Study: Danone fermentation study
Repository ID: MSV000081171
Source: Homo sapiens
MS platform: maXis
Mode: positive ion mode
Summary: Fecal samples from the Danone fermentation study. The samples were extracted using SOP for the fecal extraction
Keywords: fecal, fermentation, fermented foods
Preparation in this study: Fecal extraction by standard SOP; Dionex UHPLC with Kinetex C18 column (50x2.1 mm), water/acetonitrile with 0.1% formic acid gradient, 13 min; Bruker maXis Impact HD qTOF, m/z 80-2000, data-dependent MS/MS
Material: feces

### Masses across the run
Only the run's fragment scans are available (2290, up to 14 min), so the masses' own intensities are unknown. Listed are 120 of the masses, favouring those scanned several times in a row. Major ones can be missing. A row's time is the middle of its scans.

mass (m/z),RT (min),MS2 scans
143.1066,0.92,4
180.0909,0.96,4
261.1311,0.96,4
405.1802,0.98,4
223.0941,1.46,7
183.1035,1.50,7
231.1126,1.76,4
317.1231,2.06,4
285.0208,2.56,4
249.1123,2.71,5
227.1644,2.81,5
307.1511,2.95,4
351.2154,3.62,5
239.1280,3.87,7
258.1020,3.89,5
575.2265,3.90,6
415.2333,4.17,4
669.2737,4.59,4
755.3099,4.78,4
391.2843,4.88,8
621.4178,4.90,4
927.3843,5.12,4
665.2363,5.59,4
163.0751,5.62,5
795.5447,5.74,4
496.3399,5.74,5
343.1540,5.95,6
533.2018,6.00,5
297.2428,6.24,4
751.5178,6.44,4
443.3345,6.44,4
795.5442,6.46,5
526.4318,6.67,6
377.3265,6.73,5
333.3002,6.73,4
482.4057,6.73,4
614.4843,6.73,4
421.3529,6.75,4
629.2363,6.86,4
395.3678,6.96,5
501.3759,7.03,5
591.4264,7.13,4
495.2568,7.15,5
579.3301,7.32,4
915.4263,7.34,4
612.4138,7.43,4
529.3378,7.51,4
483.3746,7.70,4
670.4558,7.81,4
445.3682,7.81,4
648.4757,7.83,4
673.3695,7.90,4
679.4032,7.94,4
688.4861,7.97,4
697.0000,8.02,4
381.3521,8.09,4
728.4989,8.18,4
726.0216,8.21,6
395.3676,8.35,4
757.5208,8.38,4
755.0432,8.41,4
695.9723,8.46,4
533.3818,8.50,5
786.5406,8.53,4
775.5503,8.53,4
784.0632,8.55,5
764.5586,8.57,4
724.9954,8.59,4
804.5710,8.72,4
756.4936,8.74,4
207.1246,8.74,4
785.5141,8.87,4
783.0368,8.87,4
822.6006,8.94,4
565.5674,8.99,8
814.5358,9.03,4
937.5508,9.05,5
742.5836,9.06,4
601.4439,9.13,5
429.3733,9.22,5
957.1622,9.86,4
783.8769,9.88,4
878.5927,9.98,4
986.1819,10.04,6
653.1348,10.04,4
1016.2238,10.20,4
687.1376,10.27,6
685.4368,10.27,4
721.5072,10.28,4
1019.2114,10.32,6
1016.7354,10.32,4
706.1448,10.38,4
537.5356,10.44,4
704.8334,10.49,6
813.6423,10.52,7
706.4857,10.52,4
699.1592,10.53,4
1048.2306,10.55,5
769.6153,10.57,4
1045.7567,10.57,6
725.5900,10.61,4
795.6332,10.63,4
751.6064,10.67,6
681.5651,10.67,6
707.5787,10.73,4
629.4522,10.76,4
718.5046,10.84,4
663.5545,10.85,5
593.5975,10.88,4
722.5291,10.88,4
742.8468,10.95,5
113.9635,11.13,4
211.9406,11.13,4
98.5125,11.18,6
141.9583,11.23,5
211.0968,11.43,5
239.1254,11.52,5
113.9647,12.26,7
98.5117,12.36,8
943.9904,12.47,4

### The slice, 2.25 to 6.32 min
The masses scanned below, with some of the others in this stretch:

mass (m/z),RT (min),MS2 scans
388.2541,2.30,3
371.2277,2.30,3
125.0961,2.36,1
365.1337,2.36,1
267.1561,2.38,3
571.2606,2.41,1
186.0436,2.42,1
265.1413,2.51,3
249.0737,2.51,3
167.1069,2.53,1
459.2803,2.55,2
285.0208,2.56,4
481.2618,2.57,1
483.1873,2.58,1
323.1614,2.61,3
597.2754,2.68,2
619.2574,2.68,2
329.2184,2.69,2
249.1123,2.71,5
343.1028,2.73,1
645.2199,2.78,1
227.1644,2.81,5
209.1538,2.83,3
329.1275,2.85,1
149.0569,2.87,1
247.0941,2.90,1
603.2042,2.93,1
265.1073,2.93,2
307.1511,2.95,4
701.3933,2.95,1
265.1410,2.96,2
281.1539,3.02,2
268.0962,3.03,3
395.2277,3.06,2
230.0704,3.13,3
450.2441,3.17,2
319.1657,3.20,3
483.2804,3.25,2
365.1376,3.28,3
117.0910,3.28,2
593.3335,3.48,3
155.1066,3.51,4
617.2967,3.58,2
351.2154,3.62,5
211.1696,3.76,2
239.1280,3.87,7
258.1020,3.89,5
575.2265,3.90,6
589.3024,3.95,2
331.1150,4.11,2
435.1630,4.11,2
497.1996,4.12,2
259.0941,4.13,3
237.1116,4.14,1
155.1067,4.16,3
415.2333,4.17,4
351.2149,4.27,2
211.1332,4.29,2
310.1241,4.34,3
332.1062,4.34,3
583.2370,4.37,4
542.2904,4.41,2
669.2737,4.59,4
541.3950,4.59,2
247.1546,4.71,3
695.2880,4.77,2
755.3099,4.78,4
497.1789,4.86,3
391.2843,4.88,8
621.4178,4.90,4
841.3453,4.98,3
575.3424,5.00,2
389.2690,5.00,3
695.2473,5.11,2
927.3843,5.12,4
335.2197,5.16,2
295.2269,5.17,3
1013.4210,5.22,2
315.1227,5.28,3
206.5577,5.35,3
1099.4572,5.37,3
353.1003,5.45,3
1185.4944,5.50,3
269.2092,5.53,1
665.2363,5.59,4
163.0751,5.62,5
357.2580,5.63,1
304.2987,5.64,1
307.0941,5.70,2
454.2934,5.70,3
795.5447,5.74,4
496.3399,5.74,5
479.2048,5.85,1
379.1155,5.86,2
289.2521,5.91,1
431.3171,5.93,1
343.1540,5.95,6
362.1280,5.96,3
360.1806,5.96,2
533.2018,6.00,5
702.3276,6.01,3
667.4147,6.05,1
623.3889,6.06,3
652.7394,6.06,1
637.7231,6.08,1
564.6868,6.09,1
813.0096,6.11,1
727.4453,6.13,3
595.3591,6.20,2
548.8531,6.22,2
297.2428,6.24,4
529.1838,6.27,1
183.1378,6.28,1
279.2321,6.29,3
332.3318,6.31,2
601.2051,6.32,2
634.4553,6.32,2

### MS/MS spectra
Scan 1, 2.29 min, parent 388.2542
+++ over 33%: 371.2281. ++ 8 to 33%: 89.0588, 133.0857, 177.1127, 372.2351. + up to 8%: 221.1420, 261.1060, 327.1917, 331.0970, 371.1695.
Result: Likely Octaethylene glycol, OCCOCCOCCOCCOCCOCCOCCOCCO (C16H34O9, [M+NH4]+). Confidence 0.84. Likely class: Organooxygen compounds.
Fragment ions:
  371.2281 C16H35O9+
  177.1127 C8H17O4+
  133.0857 C6H13O3+
  89.0588 C4H9O2+
Candidates for C16H34O9 [M+NH4]+, with the chance of each:
  Octaethylene glycol, OCCOCCOCCOCCOCCOCCOCCOCCO 0.84
  not listed 0.16

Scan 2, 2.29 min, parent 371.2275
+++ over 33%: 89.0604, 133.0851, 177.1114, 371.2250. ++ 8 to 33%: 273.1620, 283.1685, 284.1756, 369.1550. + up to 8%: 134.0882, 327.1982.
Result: Comes out with scan 1, and the two masses fit one molecule, C16H34O9, as [M+NH4]+ there and [M+H]+ here. The ion is then C16H35O9+.
Fragment ions:
  177.1114 C8H17O4+
  133.0851 C6H13O3+
  89.0604 C4H9O2+

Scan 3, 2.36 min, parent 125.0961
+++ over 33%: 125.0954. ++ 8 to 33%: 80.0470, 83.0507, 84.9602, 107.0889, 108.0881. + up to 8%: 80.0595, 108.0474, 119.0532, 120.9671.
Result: Ion formula C8H13O+; adduct and structure open.

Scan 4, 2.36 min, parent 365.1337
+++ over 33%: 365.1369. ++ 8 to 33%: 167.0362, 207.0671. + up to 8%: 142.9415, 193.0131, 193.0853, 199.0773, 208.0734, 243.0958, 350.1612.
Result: Tentative composition C20H22NaO5+. Another ion of the same compound would help confirm this.

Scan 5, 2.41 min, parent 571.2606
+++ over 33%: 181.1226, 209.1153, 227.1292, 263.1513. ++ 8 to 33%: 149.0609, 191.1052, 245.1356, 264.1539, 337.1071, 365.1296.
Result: No confident formula. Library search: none.

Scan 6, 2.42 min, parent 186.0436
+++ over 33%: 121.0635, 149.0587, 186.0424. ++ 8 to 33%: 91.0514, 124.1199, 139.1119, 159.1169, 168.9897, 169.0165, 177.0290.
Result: Losses from the precursor: NH3 to 169.0165. No confident formula. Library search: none.

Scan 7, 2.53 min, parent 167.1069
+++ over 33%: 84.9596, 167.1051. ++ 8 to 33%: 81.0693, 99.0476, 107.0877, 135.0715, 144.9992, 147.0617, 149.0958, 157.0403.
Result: C10H15O2+; most likely C10H14O2 as [M+H]+. No structure assigned.

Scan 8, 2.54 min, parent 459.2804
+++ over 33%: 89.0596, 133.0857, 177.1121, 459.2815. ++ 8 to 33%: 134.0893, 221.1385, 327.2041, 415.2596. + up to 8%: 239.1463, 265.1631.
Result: Best structure, with high confidence: decaethylene glycol, OCCOCCOCCOCCOCCOCCOCCOCCOCCOCCO (C20H42O11, [M+H]+). Confidence 0.90. Likely class: Organooxygen compounds.
Fragment ions:
  459.2815 precursor
  265.1631 C12H25O6+
  221.1385 C10H21O5+
  177.1121 C8H17O4+
  133.0857 C6H13O3+
  89.0596 C4H9O2+
Candidates for C20H42O11 [M+H]+, with the chance of each:
  decaethylene glycol, OCCOCCOCCOCCOCCOCCOCCOCCOCCOCCO 0.90
  not listed 0.10

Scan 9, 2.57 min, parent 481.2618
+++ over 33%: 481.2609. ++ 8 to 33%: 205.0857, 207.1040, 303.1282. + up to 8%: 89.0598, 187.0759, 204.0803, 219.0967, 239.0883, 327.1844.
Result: Elutes with scan 8, and together they fit one molecule, C20H42O11, as [M+H]+ there and [M+Na]+ here. That would make the ion C20H42NaO11+.

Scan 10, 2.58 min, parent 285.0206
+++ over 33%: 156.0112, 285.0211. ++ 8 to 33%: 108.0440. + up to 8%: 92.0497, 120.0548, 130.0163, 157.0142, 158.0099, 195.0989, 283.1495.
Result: Ion formula C10H10ClN4O2S+; adduct and structure open. Confidence 1.00. Likely class: Benzene and substituted derivatives.
Fragment ions:
  285.0211 precursor
  156.0112 C6H6NO2S+
  130.0163 C4H5ClN3+
  108.0440 C6H6NO+
  92.0497 C6H6N+

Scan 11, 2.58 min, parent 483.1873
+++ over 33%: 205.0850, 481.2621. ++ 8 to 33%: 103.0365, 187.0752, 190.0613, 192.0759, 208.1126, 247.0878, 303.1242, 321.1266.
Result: Losses from the precursor: C6H12O6 to 303.1242. No confident formula. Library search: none.

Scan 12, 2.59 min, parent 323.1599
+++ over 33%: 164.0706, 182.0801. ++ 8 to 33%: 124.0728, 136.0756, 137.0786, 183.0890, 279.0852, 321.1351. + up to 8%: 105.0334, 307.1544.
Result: C16H23N2O5+; most likely C16H22N2O5 as [M+H]+. No structure assigned. Confidence 0.70.
Fragment ions:
  182.0801 C9H12NO3+
  164.0706 C9H10NO2+
  136.0756 C8H10NO+
  105.0334 C7H5O+

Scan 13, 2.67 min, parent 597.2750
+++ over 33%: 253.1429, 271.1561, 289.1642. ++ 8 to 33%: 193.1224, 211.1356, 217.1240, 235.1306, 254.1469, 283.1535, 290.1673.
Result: C26H45O15+; most likely C26H44O15 as [M+H]+. No structure assigned. Confidence 0.92.
Fragment ions:
  289.1642 C14H25O6+
  283.1535 C15H23O5+
  253.1429 C14H21O4+
  193.1224 C12H17O2+

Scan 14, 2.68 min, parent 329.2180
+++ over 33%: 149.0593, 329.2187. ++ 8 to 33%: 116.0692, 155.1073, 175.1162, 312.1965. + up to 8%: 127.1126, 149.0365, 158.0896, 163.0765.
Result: Tentative composition C15H29N4O4+. A better scan would help confirm this. Confidence 0.89.
Fragment ions:
  329.2187 precursor
  155.1073 C9H15O2+
  149.0593 C9H9O2+

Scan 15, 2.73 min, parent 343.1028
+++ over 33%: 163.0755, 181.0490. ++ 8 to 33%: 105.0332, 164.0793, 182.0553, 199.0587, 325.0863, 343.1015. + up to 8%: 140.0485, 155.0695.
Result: Ion formula C15H19O9+; adduct and structure open. Confidence 0.99.
Fragment ions:
  343.1015 precursor
  199.0587 C9H11O5+
  181.0490 C9H9O4+
  163.0755 C10H11O2+
  155.0695 C8H11O3+
  105.0332 C7H5O+

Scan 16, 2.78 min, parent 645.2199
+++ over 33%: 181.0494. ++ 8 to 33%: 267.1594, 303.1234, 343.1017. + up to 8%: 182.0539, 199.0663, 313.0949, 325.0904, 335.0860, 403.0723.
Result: Tentative composition C32H37O14+. A better scan would help confirm this. Confidence 0.72.
Fragment ions:
  343.1017 C15H19O9+
  325.0904 C15H17O8+
  303.1234 C17H19O5+
  267.1594 C15H23O4+
  181.0494 C9H9O4+

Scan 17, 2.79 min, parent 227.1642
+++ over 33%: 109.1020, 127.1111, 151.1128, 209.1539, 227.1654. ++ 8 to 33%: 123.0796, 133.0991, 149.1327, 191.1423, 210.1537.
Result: C13H23O3+; most likely C13H22O3 as [M+H]+. No structure assigned. Confidence 0.93.
Fragment ions:
  227.1654 precursor
  209.1539 C13H21O2+
  191.1423 C13H19O+
  149.1327 C11H17+
  127.1111 C8H15O+
  123.0796 C8H11O+

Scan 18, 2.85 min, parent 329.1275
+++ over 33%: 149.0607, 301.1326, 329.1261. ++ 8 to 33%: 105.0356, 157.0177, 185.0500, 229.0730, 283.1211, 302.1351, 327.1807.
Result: Tentative composition C21H17N2O2+. A better scan would help confirm this.

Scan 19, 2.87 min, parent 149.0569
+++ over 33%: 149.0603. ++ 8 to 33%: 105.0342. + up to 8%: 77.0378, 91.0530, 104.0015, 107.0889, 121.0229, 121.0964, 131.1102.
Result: By mass alone: 77.0378 C6H5+. No confident formula. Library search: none.

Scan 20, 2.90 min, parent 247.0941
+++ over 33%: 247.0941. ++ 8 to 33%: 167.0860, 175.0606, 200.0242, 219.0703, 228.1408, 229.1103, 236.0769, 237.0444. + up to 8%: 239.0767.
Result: Tentative composition C12H16NaO4+. A better scan would help confirm this.

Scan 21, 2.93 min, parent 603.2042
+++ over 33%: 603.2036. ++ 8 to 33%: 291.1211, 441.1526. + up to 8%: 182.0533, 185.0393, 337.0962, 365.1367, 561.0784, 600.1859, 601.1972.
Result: Ion formula C28H36NaO13+; adduct and structure open. Confidence 0.91.
Fragment ions:
  603.2036 precursor
  337.0962 C9H21O13+

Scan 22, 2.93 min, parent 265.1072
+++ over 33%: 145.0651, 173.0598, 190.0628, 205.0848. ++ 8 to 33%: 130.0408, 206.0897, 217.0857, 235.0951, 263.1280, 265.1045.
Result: Ion formula C14H17O5+; adduct and structure open. Confidence 1.00.
Fragment ions:
  265.1045 precursor
  235.0951 C13H15O4+
  217.0857 C13H13O3+
  205.0848 C12H13O3+
  190.0628 C11H10O3+•
  173.0598 C11H9O2+
  145.0651 C10H9O+
  130.0408 C9H6O+•

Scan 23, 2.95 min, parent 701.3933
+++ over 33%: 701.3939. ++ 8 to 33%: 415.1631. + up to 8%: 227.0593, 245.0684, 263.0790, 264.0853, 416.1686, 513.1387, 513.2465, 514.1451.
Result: Tentative composition C30H62NaO16+. Another ion of the same compound would help confirm this.

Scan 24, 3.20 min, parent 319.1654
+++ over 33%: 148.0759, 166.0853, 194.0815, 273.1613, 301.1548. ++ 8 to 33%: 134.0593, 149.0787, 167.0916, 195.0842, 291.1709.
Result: C17H23N2O4+; most likely C17H22N2O4 as [M+H]+. No structure assigned. Confidence 0.93.
Fragment ions:
  301.1548 C17H21N2O3+
  291.1709 C16H23N2O3+
  194.0815 C10H12NO3+
  166.0853 C9H12NO2+
  148.0759 C9H10NO+
  134.0593 C8H8NO+

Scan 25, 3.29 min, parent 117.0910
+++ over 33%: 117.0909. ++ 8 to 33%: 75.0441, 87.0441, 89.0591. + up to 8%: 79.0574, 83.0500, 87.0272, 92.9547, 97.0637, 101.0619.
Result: C6H13O2+; most likely C6H12O2 as [M+H]+. No structure assigned. Confidence 0.98. Likely class: Fatty Acyls.
Fragment ions:
  117.0909 precursor
  89.0591 C4H9O2+
  87.0441 C4H7O2+
  83.0500 C5H7O+
  75.0441 C3H7O2+
Candidates for C6H12O2 [M+H]+, with the chance of each:
  hexanoate, CCCCCC(=O)O 0.37
  4-Methylvaleric acid, CC(C)CCC(=O)O 0.07
  2-Methylvaleric Acid, CCCC(C)C(=O)O 0.04
  2,2-dimethylbutyric acid, CCC(C)(C)C(=O)O 0.03
  2-ethylbutyric acid, CCC(CC)C(=O)O 0.03
  not listed 0.46

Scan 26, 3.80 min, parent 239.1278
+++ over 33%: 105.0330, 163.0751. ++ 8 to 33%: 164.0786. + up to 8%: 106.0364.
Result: C13H19O4+; most likely C13H18O4 as [M+H]+. No structure assigned. Confidence 1.00. Likely class: Benzene and substituted derivatives.
Fragment ions:
  163.0751 C10H11O2+
  105.0330 C7H5O+

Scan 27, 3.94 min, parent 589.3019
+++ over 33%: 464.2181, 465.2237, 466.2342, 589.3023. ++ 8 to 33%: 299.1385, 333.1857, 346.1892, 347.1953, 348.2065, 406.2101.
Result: C33H41N4O6+; most likely C33H40N4O6 as [M+H]+. No structure assigned. Confidence 0.93. Likely class: Tetrapyrroles and derivatives.
Fragment ions:
  589.3023 precursor
  466.2342 C26H32N3O5+
  465.2237 C26H31N3O5+•
  464.2181 C26H30N3O5+
  406.2101 C24H28N3O3+
  348.2065 C22H26N3O+
  347.1953 C19H27N2O4+
  346.1892 C22H24N3O+
  333.1857 C23H25O2+
  299.1385 C17H19N2O3+

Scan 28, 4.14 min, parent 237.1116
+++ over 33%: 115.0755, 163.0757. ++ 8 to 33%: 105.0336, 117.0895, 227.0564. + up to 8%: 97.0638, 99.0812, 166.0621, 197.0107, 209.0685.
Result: C13H17O4+; most likely C13H16O4 as [M+H]+. No structure assigned. Confidence 0.95. Likely class: Benzene and substituted derivatives.
Fragment ions:
  163.0757 C10H11O2+
  115.0755 C6H11O2+
  105.0336 C7H5O+
  99.0812 C6H11O+
  97.0638 C6H9O+
Candidates for C13H16O4 [M+H]+, with the chance of each:
  3-propanoyloxypropyl benzoate, CCC(=O)OCCCOC(=O)c1ccccc1 0.11
  CC(=O)COCC(C)OC(=O)c1ccccc1 (in silico) 0.05
  not listed 0.84

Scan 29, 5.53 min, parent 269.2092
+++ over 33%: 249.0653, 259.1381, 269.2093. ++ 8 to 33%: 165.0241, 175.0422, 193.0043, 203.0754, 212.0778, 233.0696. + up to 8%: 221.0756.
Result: Tentative composition C16H29O3+. A better scan would help confirm this. Some main peaks are unassigned, so the spectrum may be mixed.

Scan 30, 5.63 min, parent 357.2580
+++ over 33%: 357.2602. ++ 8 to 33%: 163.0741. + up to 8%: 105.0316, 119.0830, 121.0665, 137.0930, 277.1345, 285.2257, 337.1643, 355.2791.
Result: No confident formula. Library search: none.

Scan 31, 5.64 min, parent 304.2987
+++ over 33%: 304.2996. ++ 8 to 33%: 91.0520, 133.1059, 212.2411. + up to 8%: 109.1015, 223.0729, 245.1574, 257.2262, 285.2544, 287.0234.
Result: Ion formula C21H38N+; adduct and structure open. A better scan would help confirm this.

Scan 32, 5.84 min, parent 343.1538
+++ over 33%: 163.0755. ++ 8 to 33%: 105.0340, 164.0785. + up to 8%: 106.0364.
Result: [M+H]+ of C20H22O5; probably Di(propylene glycol) dibenzoate, CC(COCC(C)OC(=O)c1ccccc1)OC(=O)c1ccccc1 or a near isomer. Confidence 0.84. Likely class: Benzene and substituted derivatives.
Fragment ions:
  163.0755 C10H11O2+
  105.0340 C7H5O+
Candidates for C20H22O5 [M+H]+, with the chance of each:
  Di(propylene glycol) dibenzoate, CC(COCC(C)OC(=O)c1ccccc1)OC(=O)c1ccccc1 0.34
  2-(2-benzoyloxypropoxy)propyl benzoate, CC(COC(=O)c1ccccc1)OCC(C)OC(=O)c1ccccc1 0.11
  3-(3-benzoyloxypropoxy)propyl benzoate, O=C(OCCCOCCCOC(=O)c1ccccc1)c1ccccc1 0.10
  2-(1-benzoyloxypropan-2-yloxy)propyl benzoate, CC(COC(=O)c1ccccc1)OC(C)COC(=O)c1ccccc1 0.09
  not listed 0.36

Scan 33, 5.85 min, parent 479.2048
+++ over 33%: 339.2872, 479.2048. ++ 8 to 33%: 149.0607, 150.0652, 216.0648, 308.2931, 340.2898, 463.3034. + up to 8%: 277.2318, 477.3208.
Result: Tentative composition C26H32NaO7+. Another ion of the same compound would help confirm this.

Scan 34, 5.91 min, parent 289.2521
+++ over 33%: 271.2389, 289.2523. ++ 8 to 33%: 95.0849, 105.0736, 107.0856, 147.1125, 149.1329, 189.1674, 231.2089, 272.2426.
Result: Ion formula C20H33O+; adduct and structure open.

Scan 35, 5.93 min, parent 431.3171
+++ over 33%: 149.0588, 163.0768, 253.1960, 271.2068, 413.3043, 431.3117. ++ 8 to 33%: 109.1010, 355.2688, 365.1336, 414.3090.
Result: Formula candidates: C27H43O4+, score 0.71. Under C27H43O4+: fragment formulas: 413.3043 C27H41O3+, 271.2068 C19H27O+, 253.1960 C19H25+, 149.0588 C9H9O2+, 109.1010 C8H13+. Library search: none.

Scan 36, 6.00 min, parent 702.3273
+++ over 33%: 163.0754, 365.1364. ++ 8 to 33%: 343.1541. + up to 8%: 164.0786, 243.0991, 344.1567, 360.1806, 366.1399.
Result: Comes out with scan 32, and together they fit one molecule, C20H22O5, as [M+H]+ there and [2M+NH4]+ here. Tentatively Di(propylene glycol) dibenzoate, CC(COCC(C)OC(=O)c1ccccc1)OC(=O)c1ccccc1 (C20H22O5, [2M+NH4]+). Confidence 0.56. Likely class: Benzene and substituted derivatives. Another ion of the same compound would help confirm this.
Fragment ions:
  365.1364 C22H21O5+
  343.1541 C20H23O5+
  163.0754 C10H11O2+

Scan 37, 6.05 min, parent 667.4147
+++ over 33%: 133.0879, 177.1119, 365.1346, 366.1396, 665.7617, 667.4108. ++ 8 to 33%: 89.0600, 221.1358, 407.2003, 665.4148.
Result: By mass alone: 89.0600 C4H9O2+. Commonly read as 89.0600 (polyethylene glycol unit), though other structures fit. No confident formula. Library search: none.

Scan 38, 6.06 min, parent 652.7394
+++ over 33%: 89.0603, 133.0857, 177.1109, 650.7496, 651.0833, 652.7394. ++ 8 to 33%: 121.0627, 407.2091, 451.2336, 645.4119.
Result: By mass alone: 89.0603 C4H9O2+. Commonly read as 89.0603 (polyethylene glycol unit), though other structures fit. No confident formula. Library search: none.

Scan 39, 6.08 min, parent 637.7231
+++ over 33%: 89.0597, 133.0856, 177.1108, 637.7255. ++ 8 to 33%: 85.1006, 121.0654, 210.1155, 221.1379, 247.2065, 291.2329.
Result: By mass alone: 121.0654 C8H9O+, 89.0597 C4H9O2+, 85.1006 C6H13+. Commonly read as 89.0597 (polyethylene glycol unit), though other structures fit. No confident formula. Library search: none.

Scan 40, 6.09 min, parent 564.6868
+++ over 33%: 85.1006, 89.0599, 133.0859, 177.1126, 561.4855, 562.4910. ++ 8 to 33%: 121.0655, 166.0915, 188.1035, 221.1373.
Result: By mass alone: 133.0859 C6H13O3+, 121.0655 C8H9O+, 89.0599 C4H9O2+, 85.1006 C6H13+. Commonly read as 133.0859 (polyethylene glycol unit), 89.0599 (polyethylene glycol unit), though other structures fit. No confident formula. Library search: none.

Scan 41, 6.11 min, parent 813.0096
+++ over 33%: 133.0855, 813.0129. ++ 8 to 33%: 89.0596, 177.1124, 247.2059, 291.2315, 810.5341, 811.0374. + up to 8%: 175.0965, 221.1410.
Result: By mass alone: 89.0596 C4H9O2+. Commonly read as 89.0596 (polyethylene glycol unit), though other structures fit. No confident formula. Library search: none.

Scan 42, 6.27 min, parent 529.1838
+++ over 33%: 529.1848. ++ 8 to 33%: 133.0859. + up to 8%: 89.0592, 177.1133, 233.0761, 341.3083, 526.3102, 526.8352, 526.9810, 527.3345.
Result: By mass alone: 133.0859 C6H13O3+, 89.0592 C4H9O2+. Commonly read as 133.0859 (polyethylene glycol unit), 89.0592 (polyethylene glycol unit), though other structures fit. No confident formula. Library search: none.

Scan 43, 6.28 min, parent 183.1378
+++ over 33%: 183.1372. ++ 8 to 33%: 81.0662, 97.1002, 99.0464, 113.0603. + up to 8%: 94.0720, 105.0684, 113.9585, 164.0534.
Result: C11H19O2+; most likely C11H18O2 as [M+H]+. No structure assigned.

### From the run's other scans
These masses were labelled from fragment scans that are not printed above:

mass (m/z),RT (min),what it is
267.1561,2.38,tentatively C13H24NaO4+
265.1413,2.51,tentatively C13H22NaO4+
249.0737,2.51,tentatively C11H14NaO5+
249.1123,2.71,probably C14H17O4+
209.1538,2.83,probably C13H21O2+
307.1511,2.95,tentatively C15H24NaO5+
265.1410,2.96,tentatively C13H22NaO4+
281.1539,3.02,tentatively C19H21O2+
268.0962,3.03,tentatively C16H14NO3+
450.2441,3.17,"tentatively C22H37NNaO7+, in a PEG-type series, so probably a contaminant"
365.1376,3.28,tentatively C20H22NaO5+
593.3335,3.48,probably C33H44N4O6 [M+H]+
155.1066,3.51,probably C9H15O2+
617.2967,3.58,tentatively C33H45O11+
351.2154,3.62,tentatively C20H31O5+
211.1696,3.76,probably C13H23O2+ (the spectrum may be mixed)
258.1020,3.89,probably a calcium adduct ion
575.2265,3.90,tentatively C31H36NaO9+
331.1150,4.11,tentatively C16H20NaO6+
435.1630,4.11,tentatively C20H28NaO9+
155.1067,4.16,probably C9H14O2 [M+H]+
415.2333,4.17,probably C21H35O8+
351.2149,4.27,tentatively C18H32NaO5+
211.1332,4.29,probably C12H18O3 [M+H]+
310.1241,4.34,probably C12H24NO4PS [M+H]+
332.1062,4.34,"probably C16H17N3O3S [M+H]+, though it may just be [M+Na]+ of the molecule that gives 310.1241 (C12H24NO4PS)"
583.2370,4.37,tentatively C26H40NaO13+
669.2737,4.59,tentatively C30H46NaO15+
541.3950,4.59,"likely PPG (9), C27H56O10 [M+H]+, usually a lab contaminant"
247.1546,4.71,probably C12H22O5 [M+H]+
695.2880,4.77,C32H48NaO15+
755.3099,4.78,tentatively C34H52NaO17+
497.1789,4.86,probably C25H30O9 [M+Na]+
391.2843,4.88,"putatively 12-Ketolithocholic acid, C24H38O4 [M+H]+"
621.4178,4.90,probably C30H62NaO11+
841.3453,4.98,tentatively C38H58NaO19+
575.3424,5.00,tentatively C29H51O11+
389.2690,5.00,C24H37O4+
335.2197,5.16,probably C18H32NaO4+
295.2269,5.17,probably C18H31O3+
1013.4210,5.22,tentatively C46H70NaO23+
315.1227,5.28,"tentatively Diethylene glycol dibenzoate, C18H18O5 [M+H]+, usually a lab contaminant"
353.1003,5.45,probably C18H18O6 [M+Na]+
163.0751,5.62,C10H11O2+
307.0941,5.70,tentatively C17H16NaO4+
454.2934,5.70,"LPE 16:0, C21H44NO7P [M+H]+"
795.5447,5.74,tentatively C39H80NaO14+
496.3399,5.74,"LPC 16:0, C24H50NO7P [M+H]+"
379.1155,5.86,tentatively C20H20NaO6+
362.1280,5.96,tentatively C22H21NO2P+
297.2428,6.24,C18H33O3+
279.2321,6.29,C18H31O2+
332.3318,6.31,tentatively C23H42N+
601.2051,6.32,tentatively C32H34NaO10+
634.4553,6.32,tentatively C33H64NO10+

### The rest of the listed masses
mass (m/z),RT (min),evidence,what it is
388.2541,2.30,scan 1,"likely Octaethylene glycol, C16H34O9 [M+NH4]+, usually a lab contaminant"
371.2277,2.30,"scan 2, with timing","probably [M+H]+ of the molecule that gives 388.2541 (likely Octaethylene glycol), usually a lab contaminant"
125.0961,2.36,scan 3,probably C8H13O+
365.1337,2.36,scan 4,tentatively C20H22NaO5+
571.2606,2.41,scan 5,unknown
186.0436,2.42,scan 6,unknown
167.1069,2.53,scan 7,probably C10H14O2 [M+H]+
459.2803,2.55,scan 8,"decaethylene glycol, C20H42O11 [M+H]+, usually a lab contaminant"
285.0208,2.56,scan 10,C10H10ClN4O2S+
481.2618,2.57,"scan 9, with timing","probably [M+Na]+ of the molecule that gives 459.2803 (decaethylene glycol), usually a lab contaminant"
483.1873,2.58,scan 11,unknown
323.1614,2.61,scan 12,probably C16H22N2O5 [M+H]+
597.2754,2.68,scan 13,probably C26H44O15 [M+H]+
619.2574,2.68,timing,probably [M+Na]+ of the molecule that gives 597.2754 (C26H44O15)
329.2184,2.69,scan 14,tentatively C15H29N4O4+
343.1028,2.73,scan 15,C15H19O9+
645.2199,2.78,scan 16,tentatively C32H37O14+
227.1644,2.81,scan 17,probably C13H22O3 [M+H]+
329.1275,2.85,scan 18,tentatively C21H17N2O2+
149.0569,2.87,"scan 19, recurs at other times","unknown (perhaps background, or a peak's tail)"
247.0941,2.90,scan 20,tentatively C12H16NaO4+
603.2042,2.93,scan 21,C28H36NaO13+
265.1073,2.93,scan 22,C14H17O5+
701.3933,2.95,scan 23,tentatively C30H62NaO16+
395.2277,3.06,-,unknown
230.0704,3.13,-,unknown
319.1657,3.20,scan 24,probably C17H22N2O4 [M+H]+
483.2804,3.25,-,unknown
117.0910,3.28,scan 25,probably C6H12O2 [M+H]+
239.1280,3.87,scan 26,probably C13H18O4 [M+H]+
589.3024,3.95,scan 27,probably C33H40N4O6 [M+H]+
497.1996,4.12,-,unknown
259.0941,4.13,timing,probably [M+Na]+ of the molecule that gives 237.1116 (C13H16O4)
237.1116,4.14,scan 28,probably C13H16O4 [M+H]+
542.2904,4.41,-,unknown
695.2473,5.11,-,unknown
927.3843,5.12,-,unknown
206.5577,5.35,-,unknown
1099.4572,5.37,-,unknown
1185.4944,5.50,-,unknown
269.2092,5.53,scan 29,tentatively C16H29O3+ (the spectrum may be mixed)
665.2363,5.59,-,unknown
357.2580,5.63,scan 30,unknown
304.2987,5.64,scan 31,probably C21H38N+
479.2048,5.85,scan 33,tentatively C26H32NaO7+
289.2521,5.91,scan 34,probably C20H33O+
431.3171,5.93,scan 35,unknown
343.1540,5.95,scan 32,"likely Di(propylene glycol) dibenzoate or an isomer, C20H22O5 [M+H]+, usually a lab contaminant"
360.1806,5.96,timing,"probably [M+NH4]+ of the molecule that gives 343.1540 (likely Di(propylene glycol) dibenzoate or an isomer), usually a lab contaminant"
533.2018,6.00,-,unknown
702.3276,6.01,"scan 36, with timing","probably [2M+NH4]+ of the molecule that gives 343.1540 (likely Di(propylene glycol) dibenzoate or an isomer), usually a lab contaminant"
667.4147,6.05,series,"probably an ethoxylated polymer, one of a series 44.026 Da apart in neutral mass"
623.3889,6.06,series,"probably an ethoxylated polymer, one of a series 44.026 Da apart in neutral mass"
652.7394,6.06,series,"probably an ethoxylated polymer, one of a series 44.026 Da apart in neutral mass"
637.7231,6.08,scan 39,unknown
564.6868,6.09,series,"probably an ethoxylated polymer, one of a series 44.026 Da apart in neutral mass"
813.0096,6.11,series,"probably an ethoxylated polymer, one of a series 44.026 Da apart in neutral mass"
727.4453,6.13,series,"probably an ethoxylated polymer, one of a series 44.026 Da apart in neutral mass"
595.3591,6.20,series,"probably an ethoxylated polymer, one of a series 44.026 Da apart in neutral mass"
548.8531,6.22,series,"probably an ethoxylated polymer, one of a series 44.026 Da apart in neutral mass"
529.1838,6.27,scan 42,unknown
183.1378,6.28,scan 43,probably C11H18O2 [M+H]+

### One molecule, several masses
- At 2.30 min, 2 masses probably come from one molecule, likely Octaethylene glycol (C16H34O9), usually a lab contaminant: 388.2541 [M+NH4]+ and 371.2277 [M+H]+.
- At 2.55 min, 2 masses probably come from one molecule, decaethylene glycol (C20H42O11), usually a lab contaminant: 459.2803 [M+H]+ and 481.2618 [M+Na]+.
- At 2.68 min, 2 masses probably come from one molecule, C26H44O15: 597.2754 [M+H]+ and 619.2574 [M+Na]+.
- At 4.14 min, 2 masses probably come from one molecule, C13H16O4: 237.1116 [M+H]+ and 259.0941 [M+Na]+.
- At 5.95 min, 3 masses probably come from one molecule, likely Di(propylene glycol) dibenzoate or an isomer (C20H22O5), usually a lab contaminant: 343.1540 [M+H]+, 360.1806 [M+NH4]+ and 702.3276 [2M+NH4]+.